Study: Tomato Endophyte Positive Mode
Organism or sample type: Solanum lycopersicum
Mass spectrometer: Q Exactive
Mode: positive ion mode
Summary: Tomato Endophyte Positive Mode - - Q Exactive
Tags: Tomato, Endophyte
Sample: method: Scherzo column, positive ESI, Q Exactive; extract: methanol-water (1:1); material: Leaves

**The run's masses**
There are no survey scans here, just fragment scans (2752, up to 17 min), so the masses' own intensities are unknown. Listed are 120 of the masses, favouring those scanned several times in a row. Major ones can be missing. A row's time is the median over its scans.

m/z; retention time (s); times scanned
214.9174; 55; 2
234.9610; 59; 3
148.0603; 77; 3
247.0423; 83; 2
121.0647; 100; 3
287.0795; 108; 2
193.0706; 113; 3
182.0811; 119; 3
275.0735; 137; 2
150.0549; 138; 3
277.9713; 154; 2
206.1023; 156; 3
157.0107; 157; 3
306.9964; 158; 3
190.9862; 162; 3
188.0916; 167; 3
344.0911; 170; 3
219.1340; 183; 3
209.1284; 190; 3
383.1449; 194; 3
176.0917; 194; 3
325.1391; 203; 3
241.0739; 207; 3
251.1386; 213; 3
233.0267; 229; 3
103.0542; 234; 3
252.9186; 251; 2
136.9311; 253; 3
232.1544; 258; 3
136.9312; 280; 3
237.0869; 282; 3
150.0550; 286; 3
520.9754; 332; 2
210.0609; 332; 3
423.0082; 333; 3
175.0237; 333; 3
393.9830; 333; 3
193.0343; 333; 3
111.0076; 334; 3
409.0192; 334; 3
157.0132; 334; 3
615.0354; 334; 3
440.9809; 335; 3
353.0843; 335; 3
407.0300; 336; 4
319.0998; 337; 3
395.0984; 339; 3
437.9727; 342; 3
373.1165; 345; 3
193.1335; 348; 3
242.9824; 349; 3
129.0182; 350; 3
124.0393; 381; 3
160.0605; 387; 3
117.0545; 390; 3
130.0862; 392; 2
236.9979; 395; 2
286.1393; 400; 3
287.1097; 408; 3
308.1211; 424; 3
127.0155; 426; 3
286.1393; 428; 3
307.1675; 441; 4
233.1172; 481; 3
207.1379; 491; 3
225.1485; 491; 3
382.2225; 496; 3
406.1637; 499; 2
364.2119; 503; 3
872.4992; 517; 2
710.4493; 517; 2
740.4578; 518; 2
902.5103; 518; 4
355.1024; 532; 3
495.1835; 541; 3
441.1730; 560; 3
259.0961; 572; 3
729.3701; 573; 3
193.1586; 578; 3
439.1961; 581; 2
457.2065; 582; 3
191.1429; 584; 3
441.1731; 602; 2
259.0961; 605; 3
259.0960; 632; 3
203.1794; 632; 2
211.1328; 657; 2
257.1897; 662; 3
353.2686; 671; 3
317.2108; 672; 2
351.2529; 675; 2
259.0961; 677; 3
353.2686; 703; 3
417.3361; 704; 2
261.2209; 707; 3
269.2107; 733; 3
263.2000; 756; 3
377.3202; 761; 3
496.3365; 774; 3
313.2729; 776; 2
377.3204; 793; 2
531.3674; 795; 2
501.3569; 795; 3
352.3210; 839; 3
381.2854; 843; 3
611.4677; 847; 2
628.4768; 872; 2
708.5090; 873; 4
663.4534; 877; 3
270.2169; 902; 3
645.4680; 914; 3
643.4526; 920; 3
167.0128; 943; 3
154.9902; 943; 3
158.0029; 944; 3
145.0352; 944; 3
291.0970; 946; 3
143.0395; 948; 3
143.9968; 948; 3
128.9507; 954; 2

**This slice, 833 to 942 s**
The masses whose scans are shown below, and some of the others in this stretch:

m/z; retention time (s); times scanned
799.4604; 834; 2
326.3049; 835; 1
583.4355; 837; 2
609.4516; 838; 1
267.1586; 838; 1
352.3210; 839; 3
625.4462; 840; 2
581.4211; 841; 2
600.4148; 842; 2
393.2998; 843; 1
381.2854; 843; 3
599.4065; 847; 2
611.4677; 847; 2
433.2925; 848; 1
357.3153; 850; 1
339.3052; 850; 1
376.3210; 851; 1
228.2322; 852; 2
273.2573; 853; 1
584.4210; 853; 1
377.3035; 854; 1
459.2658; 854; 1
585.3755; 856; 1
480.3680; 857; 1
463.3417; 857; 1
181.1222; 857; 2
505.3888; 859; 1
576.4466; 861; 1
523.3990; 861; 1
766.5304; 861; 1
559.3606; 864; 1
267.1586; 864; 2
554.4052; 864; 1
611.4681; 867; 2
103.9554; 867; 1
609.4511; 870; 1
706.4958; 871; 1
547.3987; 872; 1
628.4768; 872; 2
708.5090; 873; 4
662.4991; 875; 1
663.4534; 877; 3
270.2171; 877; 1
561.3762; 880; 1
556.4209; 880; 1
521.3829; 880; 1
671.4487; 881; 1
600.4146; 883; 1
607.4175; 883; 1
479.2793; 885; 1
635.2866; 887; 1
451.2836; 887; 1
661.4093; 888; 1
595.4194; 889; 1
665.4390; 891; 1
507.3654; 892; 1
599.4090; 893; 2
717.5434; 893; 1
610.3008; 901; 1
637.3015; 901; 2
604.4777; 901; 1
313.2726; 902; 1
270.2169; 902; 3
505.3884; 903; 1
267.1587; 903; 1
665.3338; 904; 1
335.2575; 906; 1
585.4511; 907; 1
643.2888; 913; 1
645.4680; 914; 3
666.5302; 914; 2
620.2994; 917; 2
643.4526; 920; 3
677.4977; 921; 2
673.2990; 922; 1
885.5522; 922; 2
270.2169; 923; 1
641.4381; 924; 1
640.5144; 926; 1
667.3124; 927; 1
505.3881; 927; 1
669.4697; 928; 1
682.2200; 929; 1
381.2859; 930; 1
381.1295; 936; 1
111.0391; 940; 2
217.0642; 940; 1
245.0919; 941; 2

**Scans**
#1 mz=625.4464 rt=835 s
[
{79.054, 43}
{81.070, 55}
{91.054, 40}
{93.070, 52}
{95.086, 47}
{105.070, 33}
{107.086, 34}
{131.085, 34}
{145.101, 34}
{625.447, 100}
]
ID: C39H61O6+ fits the precursor's mass; [M+H]+ of C39H60O6. Structure not assigned.
Fragment ions: m/z 79.054 C6H7+; m/z 81.070 C6H9+; m/z 91.054 C7H7+; m/z 93.070 C7H9+; m/z 95.086 C7H11+; m/z 105.070 C8H9+; m/z 107.086 C8H11+; m/z 131.085 C10H11+; m/z 145.101 C11H13+; m/z 625.447 precursor

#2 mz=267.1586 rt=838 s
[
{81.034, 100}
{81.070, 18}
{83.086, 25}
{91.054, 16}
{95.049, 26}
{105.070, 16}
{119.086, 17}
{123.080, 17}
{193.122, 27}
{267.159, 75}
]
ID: The ion is C15H23O4+.
Fragment ions: m/z 81.034 C5H5O+; m/z 81.070 C6H9+; m/z 83.086 C6H11+; m/z 91.054 C7H7+; m/z 95.049 C6H7O+; m/z 105.070 C8H9+; m/z 119.086 C9H11+; m/z 123.080 C8H11O+; m/z 193.122 C12H17O2+ (C3H6O2 lost); m/z 267.159 precursor

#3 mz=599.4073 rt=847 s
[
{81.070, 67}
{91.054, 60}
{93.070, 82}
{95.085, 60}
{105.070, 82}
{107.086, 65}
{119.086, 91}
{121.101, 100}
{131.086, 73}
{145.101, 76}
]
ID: The ion is C40H55O4+.
Fragment ions: m/z 81.070 C6H9+; m/z 91.054 C7H7+; m/z 93.070 C7H9+; m/z 95.085 C7H11+; m/z 105.070 C8H9+; m/z 107.086 C8H11+; m/z 119.086 C9H11+; m/z 121.101 C9H13+; m/z 131.086 C10H11+; m/z 145.101 C11H13+

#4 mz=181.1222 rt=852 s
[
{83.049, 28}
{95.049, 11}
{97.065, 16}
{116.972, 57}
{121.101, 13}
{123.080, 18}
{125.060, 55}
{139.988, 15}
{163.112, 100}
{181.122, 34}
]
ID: Ion C11H17O2+, likely [M+H]+ of C11H16O2; structure open.
Fragment ions: m/z 83.049 C5H7O+ (C6H10O lost); m/z 95.049 C6H7O+ (C5H10O lost); m/z 97.065 C6H9O+ (C5H8O lost); m/z 121.101 C9H13+ (C2H4O2 lost); m/z 123.080 C8H11O+ (C3H6O lost); m/z 125.060 C7H9O2+ (C4H8 lost); m/z 163.112 C11H15O+ (H2O lost); m/z 181.122 precursor
Chance of each structure for C11H16O2 [M+H]+: 3-methyl-1-(7-oxabicyclo[2.2.1]heptan-2-yl)but-2-en-1-one, CC(C)=CC(=O)C1CC2CCC1O2 (0.10); 2,2-dimethyl-5,6,7,8-tetrahydro-3H-chromen-4-one, CC1(C)CC(=O)C2=C(CCCC2)O1 (0.06); CC(C)=CC(=O)CC1CCCC1=O (in silico) (0.03); something else (0.81)

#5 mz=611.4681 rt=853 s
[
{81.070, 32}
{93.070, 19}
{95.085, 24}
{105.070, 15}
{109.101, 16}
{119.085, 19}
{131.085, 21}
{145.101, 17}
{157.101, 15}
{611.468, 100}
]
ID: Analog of DG 36:6; mass difference -2.0157, -H2. (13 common, 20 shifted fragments) Likely C39H62O5, observed as [M+H]+. The formula is firmer than the structure.
Fragment ions: m/z 81.070 C6H9+; m/z 93.070 C7H9+; m/z 95.085 C7H11+; m/z 105.070 C8H9+; m/z 109.101 C8H13+; m/z 119.085 C9H11+; m/z 131.085 C10H11+; m/z 145.101 C11H13+; m/z 157.101 C12H13+; m/z 611.468 precursor

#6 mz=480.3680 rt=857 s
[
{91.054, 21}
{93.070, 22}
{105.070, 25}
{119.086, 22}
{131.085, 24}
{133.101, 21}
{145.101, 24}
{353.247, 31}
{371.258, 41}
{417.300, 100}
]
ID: Ion C28H50NO5+, likely [M+NH4]+ of C28H46O5; structure open.
Fragment ions: m/z 91.054 C7H7+; m/z 93.070 C7H9+; m/z 105.070 C8H9+; m/z 119.086 C9H11+; m/z 131.085 C10H11+; m/z 133.101 C10H13+; m/z 145.101 C11H13+; m/z 417.300 C26H41O4+

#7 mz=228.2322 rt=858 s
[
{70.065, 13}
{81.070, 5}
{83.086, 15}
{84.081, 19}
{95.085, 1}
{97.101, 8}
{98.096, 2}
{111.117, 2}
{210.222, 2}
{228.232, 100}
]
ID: Ion C14H30NO+, likely [M+H]+ of C14H29NO; structure open.
Fragment ions: m/z 70.065 C4H8N+; m/z 81.070 C6H9+; m/z 83.086 C6H11+; m/z 84.081 C5H10N+; m/z 95.085 C7H11+; m/z 97.101 C7H13+; m/z 98.096 C6H12N+; m/z 111.117 C8H15+; m/z 210.222 C14H28N+ (H2O lost); m/z 228.232 precursor
Chance of each structure for C14H29NO [M+H]+: N-tetradecylidenehydroxylamine, CCCCCCCCCCCCCC=NO (0.15); something else (0.85)

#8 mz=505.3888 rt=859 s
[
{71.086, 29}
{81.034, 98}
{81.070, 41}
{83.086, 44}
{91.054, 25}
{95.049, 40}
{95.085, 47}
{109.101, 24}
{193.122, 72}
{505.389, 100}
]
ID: The ion is C31H53O5+.
Fragment ions: m/z 71.086 C5H11+; m/z 81.034 C5H5O+; m/z 81.070 C6H9+; m/z 83.086 C6H11+; m/z 91.054 C7H7+; m/z 95.049 C6H7O+; m/z 95.085 C7H11+; m/z 109.101 C8H13+; m/z 193.122 C12H17O2+; m/z 505.389 precursor

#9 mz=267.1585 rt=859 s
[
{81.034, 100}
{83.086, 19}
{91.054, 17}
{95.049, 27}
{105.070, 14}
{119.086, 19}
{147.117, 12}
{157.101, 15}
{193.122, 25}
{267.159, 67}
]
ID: Ion C15H23O4+, likely [M+H]+ of C15H22O4; structure open.
Fragment ions: m/z 81.034 C5H5O+; m/z 83.086 C6H11+; m/z 91.054 C7H7+; m/z 95.049 C6H7O+; m/z 105.070 C8H9+; m/z 119.086 C9H11+; m/z 147.117 C11H15+; m/z 157.101 C12H13+; m/z 193.122 C12H17O2+ (C3H6O2 lost); m/z 267.159 precursor
Chance of each structure for C15H22O4 [M+H]+: O=C(CCCCCCCc1ccco1)OCC1CO1 (in silico) (0.14); something else (0.86)

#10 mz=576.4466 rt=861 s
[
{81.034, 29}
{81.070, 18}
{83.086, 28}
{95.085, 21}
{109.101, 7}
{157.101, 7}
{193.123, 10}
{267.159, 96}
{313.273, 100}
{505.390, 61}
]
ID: Ion C31H62NO8+, likely [M+NH4]+ of C31H58O8; structure open.
Fragment ions: m/z 81.034 C5H5O+; m/z 81.070 C6H9+; m/z 83.086 C6H11+; m/z 95.085 C7H11+; m/z 109.101 C8H13+; m/z 157.101 C12H13+; m/z 193.123 C12H17O2+; m/z 267.159 C15H23O4+; m/z 313.273 C19H37O3+; m/z 505.390 C31H53O5+

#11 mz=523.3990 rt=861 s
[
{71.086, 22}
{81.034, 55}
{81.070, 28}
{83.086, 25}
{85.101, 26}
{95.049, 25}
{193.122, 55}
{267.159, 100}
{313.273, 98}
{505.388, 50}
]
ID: Comes out with scan 10, and the two masses fit one molecule, C31H58O8, as [M+NH4]+ there and [M+H-2H2O]+ here. The ion is then C31H55O6+.
Fragment ions: m/z 71.086 C5H11+; m/z 81.034 C5H5O+; m/z 81.070 C6H9+; m/z 83.086 C6H11+; m/z 85.101 C6H13+; m/z 95.049 C6H7O+; m/z 193.122 C12H17O2+; m/z 267.159 C15H23O4+; m/z 313.273 C19H37O3+; m/z 505.388 C31H53O5+ (H2O lost)

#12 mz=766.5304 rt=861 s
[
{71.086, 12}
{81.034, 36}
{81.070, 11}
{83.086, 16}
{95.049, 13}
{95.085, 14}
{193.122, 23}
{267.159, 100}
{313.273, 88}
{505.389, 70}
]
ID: Fragments with one fitting formula: 95.085 C7H11+, 95.049 C6H7O+, 83.086 C6H11+, 81.070 C6H9+, 81.034 C5H5O+, 71.086 C5H11+.

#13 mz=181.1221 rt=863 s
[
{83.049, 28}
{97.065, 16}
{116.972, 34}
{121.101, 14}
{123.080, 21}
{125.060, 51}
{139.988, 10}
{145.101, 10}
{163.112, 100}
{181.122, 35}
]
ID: Ion C11H17O2+, likely [M+H]+ of C11H16O2; structure open.
Fragment ions: m/z 83.049 C5H7O+ (C6H10O lost); m/z 97.065 C6H9O+ (C5H8O lost); m/z 121.101 C9H13+ (C2H4O2 lost); m/z 123.080 C8H11O+ (C3H6O lost); m/z 125.060 C7H9O2+ (C4H8 lost); m/z 145.101 C11H13+ (2 H2O lost); m/z 163.112 C11H15O+ (H2O lost); m/z 181.122 precursor
Chance of each structure for C11H16O2 [M+H]+: 3-methyl-1-(7-oxabicyclo[2.2.1]heptan-2-yl)but-2-en-1-one, CC(C)=CC(=O)C1CC2CCC1O2 (0.10); 2,2-dimethyl-5,6,7,8-tetrahydro-3H-chromen-4-one, CC1(C)CC(=O)C2=C(CCCC2)O1 (0.06); CC(C)=CC(=O)CC1CCCC1=O (in silico) (0.03); something else (0.81)

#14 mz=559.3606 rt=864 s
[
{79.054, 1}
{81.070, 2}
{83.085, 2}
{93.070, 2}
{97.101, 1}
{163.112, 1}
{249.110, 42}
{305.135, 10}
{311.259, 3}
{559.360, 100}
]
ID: Ion C31H52NaO7+, likely [M+Na]+ of C31H52O7; structure open.
Fragment ions: m/z 93.070 C7H9+; m/z 249.110 C12H18NaO4+; m/z 305.135 C15H22NaO5+; m/z 311.259 C19H35O3+; m/z 559.360 precursor

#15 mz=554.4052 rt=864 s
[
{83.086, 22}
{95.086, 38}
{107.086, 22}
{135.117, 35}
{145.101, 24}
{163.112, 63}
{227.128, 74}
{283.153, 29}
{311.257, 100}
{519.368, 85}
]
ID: Appears at about the same time as scan 14, and the two masses fit one molecule, C31H52O7, as [M+Na]+ there and [M+NH4]+ here. So this ion is probably C31H56NO7+.
Fragment ions: m/z 83.086 C6H11+; m/z 95.086 C7H11+; m/z 107.086 C8H11+; m/z 135.117 C10H15+; m/z 145.101 C11H13+; m/z 163.112 C11H15O+; m/z 227.128 C12H19O4+; m/z 283.153 C15H23O5+; m/z 311.257 C19H35O3+; m/z 519.368 C31H51O6+ (H2O + NH3 lost)

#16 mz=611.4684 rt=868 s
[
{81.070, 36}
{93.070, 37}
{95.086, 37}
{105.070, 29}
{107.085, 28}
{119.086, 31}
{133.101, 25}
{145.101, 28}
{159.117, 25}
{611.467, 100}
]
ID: The ion is C39H63O5+.
Fragment ions: m/z 81.070 C6H9+; m/z 93.070 C7H9+; m/z 95.086 C7H11+; m/z 105.070 C8H9+; m/z 107.085 C8H11+; m/z 119.086 C9H11+; m/z 133.101 C10H13+; m/z 145.101 C11H13+; m/z 159.117 C12H15+; m/z 611.467 precursor

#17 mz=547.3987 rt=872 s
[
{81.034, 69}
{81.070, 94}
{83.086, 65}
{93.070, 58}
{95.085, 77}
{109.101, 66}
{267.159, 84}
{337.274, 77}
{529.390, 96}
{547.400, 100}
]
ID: Ion formula probably C33H55O6+.
Fragment ions: m/z 81.034 C5H5O+; m/z 81.070 C6H9+; m/z 83.086 C6H11+; m/z 93.070 C7H9+; m/z 95.085 C7H11+; m/z 109.101 C8H13+; m/z 267.159 C15H23O4+; m/z 337.274 C21H37O3+; m/z 529.390 C33H53O5+ (H2O lost); m/z 547.400 precursor

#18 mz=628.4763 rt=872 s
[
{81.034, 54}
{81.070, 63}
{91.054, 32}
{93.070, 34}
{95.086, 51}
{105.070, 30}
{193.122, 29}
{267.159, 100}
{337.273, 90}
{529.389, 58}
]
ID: Ion formula probably C35H66NO8+.
Fragment ions: m/z 81.034 C5H5O+; m/z 81.070 C6H9+; m/z 91.054 C7H7+; m/z 93.070 C7H9+; m/z 95.086 C7H11+; m/z 105.070 C8H9+; m/z 193.122 C12H17O2+; m/z 267.159 C15H23O4+; m/z 337.273 C21H37O3+; m/z 529.389 C33H53O5+

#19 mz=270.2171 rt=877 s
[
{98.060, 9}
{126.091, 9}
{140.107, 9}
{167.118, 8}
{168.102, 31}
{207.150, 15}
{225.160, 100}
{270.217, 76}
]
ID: Ion C14H28N3O2+, likely [M+H]+ of C14H27N3O2; structure open.
Fragment ions: m/z 98.060 C5H8NO+; m/z 126.091 C7H12NO+; m/z 140.107 C8H14NO+; m/z 167.118 C9H15N2O+; m/z 168.102 C9H14NO2+; m/z 207.150 C12H19N2O+; m/z 225.160 C12H21N2O2+ (C2H7N lost); m/z 270.217 precursor

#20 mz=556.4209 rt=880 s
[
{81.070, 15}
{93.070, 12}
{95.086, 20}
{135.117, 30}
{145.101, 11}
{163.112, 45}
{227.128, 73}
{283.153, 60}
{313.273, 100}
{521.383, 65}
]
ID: Ion C31H58NO7+, likely [M+NH4]+ of C31H54O7; structure open.
Fragment ions: m/z 81.070 C6H9+; m/z 93.070 C7H9+; m/z 95.086 C7H11+; m/z 135.117 C10H15+; m/z 145.101 C11H13+; m/z 163.112 C11H15O+; m/z 227.128 C12H19O4+; m/z 283.153 C15H23O5+; m/z 313.273 C19H37O3+; m/z 521.383 C31H53O6+ (H2O + NH3 lost)

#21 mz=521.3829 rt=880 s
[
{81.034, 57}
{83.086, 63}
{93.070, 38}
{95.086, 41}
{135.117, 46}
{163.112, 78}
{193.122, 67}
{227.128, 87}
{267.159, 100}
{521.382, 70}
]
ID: Elutes with scan 20, and together they fit one molecule, C31H54O7, as [M+NH4]+ there and [M+H-H2O]+ here. So this ion is probably C31H53O6+.
Fragment ions: m/z 81.034 C5H5O+; m/z 83.086 C6H11+; m/z 93.070 C7H9+; m/z 95.086 C7H11+; m/z 135.117 C10H15+; m/z 163.112 C11H15O+; m/z 193.122 C12H17O2+; m/z 227.128 C12H19O4+; m/z 267.159 C15H23O4+; m/z 521.382 precursor

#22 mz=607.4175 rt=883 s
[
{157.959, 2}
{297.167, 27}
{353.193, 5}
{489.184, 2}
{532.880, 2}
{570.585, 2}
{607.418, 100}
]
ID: Candidate ion formulas, none certain: C33H60NaO8+ 0.33.

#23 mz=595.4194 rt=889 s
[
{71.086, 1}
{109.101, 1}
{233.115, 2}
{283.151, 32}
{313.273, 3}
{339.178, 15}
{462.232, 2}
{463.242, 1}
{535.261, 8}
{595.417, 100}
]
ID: Ion C32H60NaO8+, likely [M+Na]+ of C32H60O8; structure open.
Fragment ions: m/z 233.115 C12H18NaO3+; m/z 283.151 C13H24NaO5+; m/z 313.273 C19H37O3+; m/z 339.178 C16H28NaO6+; m/z 595.417 precursor

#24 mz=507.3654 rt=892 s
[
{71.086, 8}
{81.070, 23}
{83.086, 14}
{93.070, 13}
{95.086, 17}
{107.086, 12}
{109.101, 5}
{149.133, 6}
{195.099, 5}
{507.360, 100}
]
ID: Candidate ion formulas, none certain: C28H52NaO6+ 0.28; C30H51O6+ 0.18. Fragments with one fitting formula: 149.133 C11H17+, 109.101 C8H13+, 107.086 C8H11+, 95.086 C7H11+, 93.070 C7H9+, 83.086 C6H11+, 81.070 C6H9+, 71.086 C5H11+.

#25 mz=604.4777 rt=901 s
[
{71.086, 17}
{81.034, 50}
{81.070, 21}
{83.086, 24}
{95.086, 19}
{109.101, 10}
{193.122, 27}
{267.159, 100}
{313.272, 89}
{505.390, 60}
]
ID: Fragments with one fitting formula: 109.101 C8H13+, 95.086 C7H11+, 83.086 C6H11+, 81.070 C6H9+, 81.034 C5H5O+, 71.086 C5H11+.

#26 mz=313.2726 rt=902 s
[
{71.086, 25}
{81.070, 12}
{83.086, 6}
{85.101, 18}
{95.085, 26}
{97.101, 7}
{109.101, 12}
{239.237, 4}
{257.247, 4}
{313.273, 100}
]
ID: The ion is C19H37O3+.
Fragment ions: m/z 71.086 C5H11+; m/z 81.070 C6H9+; m/z 83.086 C6H11+; m/z 85.101 C6H13+; m/z 95.085 C7H11+; m/z 97.101 C7H13+; m/z 109.101 C8H13+; m/z 239.237 C16H31O+ (C3H6O2 lost); m/z 257.247 C16H33O2+ (C3H4O lost); m/z 313.273 precursor

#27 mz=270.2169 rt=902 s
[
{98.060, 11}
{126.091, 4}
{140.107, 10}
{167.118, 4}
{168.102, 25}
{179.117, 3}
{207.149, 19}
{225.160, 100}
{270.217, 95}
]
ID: Ion C14H28N3O2+, likely [M+H]+ of C14H27N3O2; structure open.
Fragment ions: m/z 98.060 C5H8NO+; m/z 140.107 C8H14NO+; m/z 167.118 C9H15N2O+; m/z 168.102 C9H14NO2+; m/z 207.149 C12H19N2O+; m/z 225.160 C12H21N2O2+ (C2H7N lost); m/z 270.217 precursor

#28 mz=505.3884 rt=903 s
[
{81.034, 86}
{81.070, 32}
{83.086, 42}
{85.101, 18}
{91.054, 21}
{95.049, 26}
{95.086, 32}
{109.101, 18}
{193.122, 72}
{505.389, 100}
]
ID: The ion is C31H53O5+.
Fragment ions: m/z 81.034 C5H5O+; m/z 81.070 C6H9+; m/z 83.086 C6H11+; m/z 85.101 C6H13+; m/z 91.054 C7H7+; m/z 95.049 C6H7O+; m/z 95.086 C7H11+; m/z 109.101 C8H13+; m/z 193.122 C12H17O2+; m/z 505.389 precursor

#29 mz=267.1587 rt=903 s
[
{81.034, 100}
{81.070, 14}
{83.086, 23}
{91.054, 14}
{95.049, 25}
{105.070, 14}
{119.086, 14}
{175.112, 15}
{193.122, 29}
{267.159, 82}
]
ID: Ion C15H23O4+, likely [M+H]+ of C15H22O4; structure open.
Fragment ions: m/z 81.034 C5H5O+; m/z 81.070 C6H9+; m/z 83.086 C6H11+; m/z 91.054 C7H7+; m/z 95.049 C6H7O+; m/z 105.070 C8H9+; m/z 119.086 C9H11+; m/z 175.112 C12H15O+ (C3H8O3 lost); m/z 193.122 C12H17O2+ (C3H6O2 lost); m/z 267.159 precursor
Chance of each structure for C15H22O4 [M+H]+: O=C(CCCCCCCc1ccco1)OCC1CO1 (in silico) (0.14); something else (0.86)

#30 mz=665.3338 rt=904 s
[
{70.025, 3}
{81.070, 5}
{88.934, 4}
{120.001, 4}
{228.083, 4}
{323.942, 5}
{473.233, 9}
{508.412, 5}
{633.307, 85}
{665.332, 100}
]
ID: Ion formula probably C39H45N4O6+.
Fragment ions: m/z 81.070 C6H9+; m/z 633.307 C38H41N4O5+ (CH4O lost); m/z 665.332 precursor
Chance of each structure for C39H44N4O6 [M+H]+: C=Cc1c2[nH]c(c1C)C=C1NC(C3=c4[nH]c(c(C)c4C(=O)C3C(=O)OC)=Cc3[nH]c(c(=CO)c3CC)=C2)C(CCC(=O)OCC=CC)C1C (0.11); C=Cc1c2[nH]c(c1C)C=C1NC(=C3c4[nH]c(c(C)c4C(=O)C3C(=O)OC)C=c3[nH]c(c(C=O)c3CC)=C2)C(CCC(=O)OCCCC)C1C (0.05); C=Cc1c(C)c2cc3nc(c(CC(=O)OC)c4nc(cc5[nH]c(cc1[nH]2)c(C)c5CC)C(C)=C4CCC(=O)OC)C(CCC(=O)OC)=C3C (0.05); C=CC1=C2C=c3[nH]c(c(CC)c3C)=Cc3[nH]c4c(c3C)C(=O)C(C(=O)OC)C4=C3NC(=CC(=C1C)[NH+]2[O-])C(C)C3CCC(=O)OCC=CC (0.04); CC=CCOC(=O)CCC1C2=C3c4[nH]c(c(C)c4C(=O)C3C(=O)OC)C=c3[nH]c(c(C=O)c3CC)=Cc3[nH]c(c(C)c3CC)C=C(N2)C1C (0.03); something else (0.72)

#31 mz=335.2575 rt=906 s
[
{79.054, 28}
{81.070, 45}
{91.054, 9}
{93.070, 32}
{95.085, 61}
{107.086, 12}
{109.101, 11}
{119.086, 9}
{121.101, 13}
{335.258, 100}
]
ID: The ion is C21H35O3+.
Fragment ions: m/z 79.054 C6H7+; m/z 81.070 C6H9+; m/z 91.054 C7H7+; m/z 93.070 C7H9+; m/z 95.085 C7H11+; m/z 107.086 C8H11+; m/z 109.101 C8H13+; m/z 119.086 C9H11+; m/z 121.101 C9H13+; m/z 335.258 precursor

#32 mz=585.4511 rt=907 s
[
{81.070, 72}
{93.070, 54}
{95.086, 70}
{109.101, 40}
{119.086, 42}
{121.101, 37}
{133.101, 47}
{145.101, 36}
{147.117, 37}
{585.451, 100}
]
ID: The ion is C37H61O5+.
Fragment ions: m/z 81.070 C6H9+; m/z 93.070 C7H9+; m/z 95.086 C7H11+; m/z 109.101 C8H13+; m/z 119.086 C9H11+; m/z 121.101 C9H13+; m/z 133.101 C10H13+; m/z 145.101 C11H13+; m/z 147.117 C11H15+; m/z 585.451 precursor

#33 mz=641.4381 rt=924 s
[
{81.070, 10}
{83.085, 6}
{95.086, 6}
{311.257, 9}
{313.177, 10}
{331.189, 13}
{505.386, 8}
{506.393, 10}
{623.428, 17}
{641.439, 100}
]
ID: Candidate ion formulas, none certain: C37H62NaO7+ 0.53; C34H61N2O9+ 0.38. The first would be C37H62O7 as [M+Na]+. If C37H62NaO7+: assigned product ions: 623.428 C37H60NaO6+, 505.386 C29H54NaO5+, 331.189 C20H27O4+, 313.177 C18H26NaO3+, 311.257 C19H35O3+, 95.086 C7H11+, 83.085 C6H11+, 81.070 C6H9+. Neutral losses: H2O to 623.428.

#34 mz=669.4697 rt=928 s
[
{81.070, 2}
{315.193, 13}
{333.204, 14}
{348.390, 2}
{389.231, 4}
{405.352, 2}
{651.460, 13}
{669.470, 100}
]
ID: Candidate ion formulas, none certain: C39H66NaO7+ 0.89. The first would be C39H66O7 as [M+Na]+. If C39H66NaO7+: fragments: 651.460 C39H64NaO6+, 405.352 C30H45+, 333.204 C18H30NaO4+, 315.193 C18H28NaO3+, 81.070 C6H9+. Neutral losses: H2O to 651.460.

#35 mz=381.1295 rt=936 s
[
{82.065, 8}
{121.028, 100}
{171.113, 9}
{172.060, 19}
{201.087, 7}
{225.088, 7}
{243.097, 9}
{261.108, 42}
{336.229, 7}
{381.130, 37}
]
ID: Candidate ion formulas, none certain: C17H21N2O8+ 0.66. The first would be C17H20N2O8 as [M+H]+. If C17H21N2O8+: fragment formulas: 261.108 C10H17N2O6+, 243.097 C10H15N2O5+, 225.088 C10H13N2O4+, 201.087 C8H13N2O4+, 172.060 C7H10NO4+, 171.113 C8H15N2O2+, 121.028 C7H5O2+, 82.065 C5H8N+.

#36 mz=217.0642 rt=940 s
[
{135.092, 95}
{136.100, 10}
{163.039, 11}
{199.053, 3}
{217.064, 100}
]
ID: Formula C8H12N2O3S ([M+H]+), rings plus double bonds: 4. No structure assigned.
Fragment ions: m/z 135.092 C8H11N2+ (H2O3S lost); m/z 136.100 C8H12N2+•; m/z 217.064 precursor

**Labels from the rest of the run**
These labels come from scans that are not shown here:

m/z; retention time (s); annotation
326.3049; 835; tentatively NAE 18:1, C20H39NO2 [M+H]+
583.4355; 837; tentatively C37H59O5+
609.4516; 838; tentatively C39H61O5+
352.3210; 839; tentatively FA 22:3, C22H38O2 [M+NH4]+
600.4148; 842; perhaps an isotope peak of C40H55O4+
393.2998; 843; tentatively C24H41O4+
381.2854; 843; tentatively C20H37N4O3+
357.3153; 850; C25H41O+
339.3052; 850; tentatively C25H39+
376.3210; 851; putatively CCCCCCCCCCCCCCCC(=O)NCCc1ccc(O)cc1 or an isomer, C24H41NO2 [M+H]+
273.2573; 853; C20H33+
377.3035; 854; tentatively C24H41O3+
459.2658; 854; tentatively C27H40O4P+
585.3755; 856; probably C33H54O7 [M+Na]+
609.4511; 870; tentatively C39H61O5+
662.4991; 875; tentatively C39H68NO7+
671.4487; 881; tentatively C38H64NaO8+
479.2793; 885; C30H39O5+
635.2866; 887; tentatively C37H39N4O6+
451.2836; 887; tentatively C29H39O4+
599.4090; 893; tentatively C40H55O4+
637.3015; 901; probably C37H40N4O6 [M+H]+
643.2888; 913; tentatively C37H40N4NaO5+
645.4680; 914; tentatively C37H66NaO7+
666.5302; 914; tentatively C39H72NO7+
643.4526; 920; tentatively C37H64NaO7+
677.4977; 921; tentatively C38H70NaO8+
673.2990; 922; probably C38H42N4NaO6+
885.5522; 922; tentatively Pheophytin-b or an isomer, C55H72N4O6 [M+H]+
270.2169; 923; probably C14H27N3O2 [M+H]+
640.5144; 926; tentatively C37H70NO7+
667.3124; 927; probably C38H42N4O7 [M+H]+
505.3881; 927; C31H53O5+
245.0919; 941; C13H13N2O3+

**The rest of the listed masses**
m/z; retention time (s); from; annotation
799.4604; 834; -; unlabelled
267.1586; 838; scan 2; C15H23O4+
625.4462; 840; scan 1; probably C39H60O6 [M+H]+
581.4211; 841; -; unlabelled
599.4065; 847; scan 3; C40H55O4+
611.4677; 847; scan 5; probably C39H62O5 [M+H]+
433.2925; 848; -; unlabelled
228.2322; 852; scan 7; probably C14H29NO [M+H]+
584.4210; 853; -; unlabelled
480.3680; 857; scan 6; probably C28H46O5 [M+NH4]+
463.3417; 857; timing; probably [M+H]+ of the molecule that gives 480.3680 (C28H46O5)
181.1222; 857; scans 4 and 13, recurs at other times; probably C11H16O2 [M+H]+ (perhaps background, or a peak's tail)
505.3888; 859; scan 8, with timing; probably [M+H-H2O]+ of the molecule that gives 523.3990 (C31H54O6)
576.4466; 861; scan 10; probably C31H58O8 [M+NH4]+
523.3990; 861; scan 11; probably C31H54O6 [M+H]+
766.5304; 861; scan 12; unlabelled
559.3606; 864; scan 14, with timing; probably [M+Na]+ of the molecule that gives 554.4052 (C31H52O7)
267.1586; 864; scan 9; probably C15H22O4 [M+H]+
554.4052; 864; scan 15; probably C31H52O7 [M+NH4]+
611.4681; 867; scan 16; C39H63O5+
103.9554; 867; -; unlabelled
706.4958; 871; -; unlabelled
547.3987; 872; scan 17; tentatively C33H55O6+
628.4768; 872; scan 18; tentatively C35H66NO8+
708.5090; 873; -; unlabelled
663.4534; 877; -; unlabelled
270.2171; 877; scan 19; probably C14H27N3O2 [M+H]+
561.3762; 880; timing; probably [M+Na]+ of the molecule that gives 556.4209 (C31H54O7)
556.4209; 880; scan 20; probably C31H54O7 [M+NH4]+
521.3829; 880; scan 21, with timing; probably [M+H-H2O]+ of the molecule that gives 556.4209 (C31H54O7)
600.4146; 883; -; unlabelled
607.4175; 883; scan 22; unlabelled
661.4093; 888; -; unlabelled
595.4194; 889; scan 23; probably C32H60O8 [M+Na]+
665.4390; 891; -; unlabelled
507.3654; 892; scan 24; unlabelled
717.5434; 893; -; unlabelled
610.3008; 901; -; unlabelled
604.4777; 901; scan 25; unlabelled
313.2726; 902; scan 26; C19H37O3+
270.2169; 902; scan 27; probably C14H27N3O2 [M+H]+
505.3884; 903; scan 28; C31H53O5+
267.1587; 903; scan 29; probably C15H22O4 [M+H]+
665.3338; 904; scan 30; tentatively C39H45N4O6+
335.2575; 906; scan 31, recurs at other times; C21H35O3+ (perhaps background, or a peak's tail)
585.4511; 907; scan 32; C37H61O5+
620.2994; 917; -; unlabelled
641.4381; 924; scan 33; unlabelled
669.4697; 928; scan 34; unlabelled
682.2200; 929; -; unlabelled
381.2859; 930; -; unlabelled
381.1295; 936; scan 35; unlabelled
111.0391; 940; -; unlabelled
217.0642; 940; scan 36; probably C8H12N2O3S [M+H]+

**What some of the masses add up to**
- At 857 s, 2 masses probably come from one molecule, C28H46O5: 480.3680 [M+NH4]+ and 463.3417 [M+H]+.
- At 861 s, 2 masses probably come from one molecule, C31H54O6: 523.3990 [M+H]+ and 505.3888 [M+H-H2O]+.
- At 864 s, 2 masses probably come from one molecule, C31H52O7: 554.4052 [M+NH4]+ and 559.3606 [M+Na]+.
- At 880 s, 3 masses probably come from one molecule, C31H54O7: 556.4209 [M+NH4]+, 561.3762 [M+Na]+ and 521.3829 [M+H-H2O]+.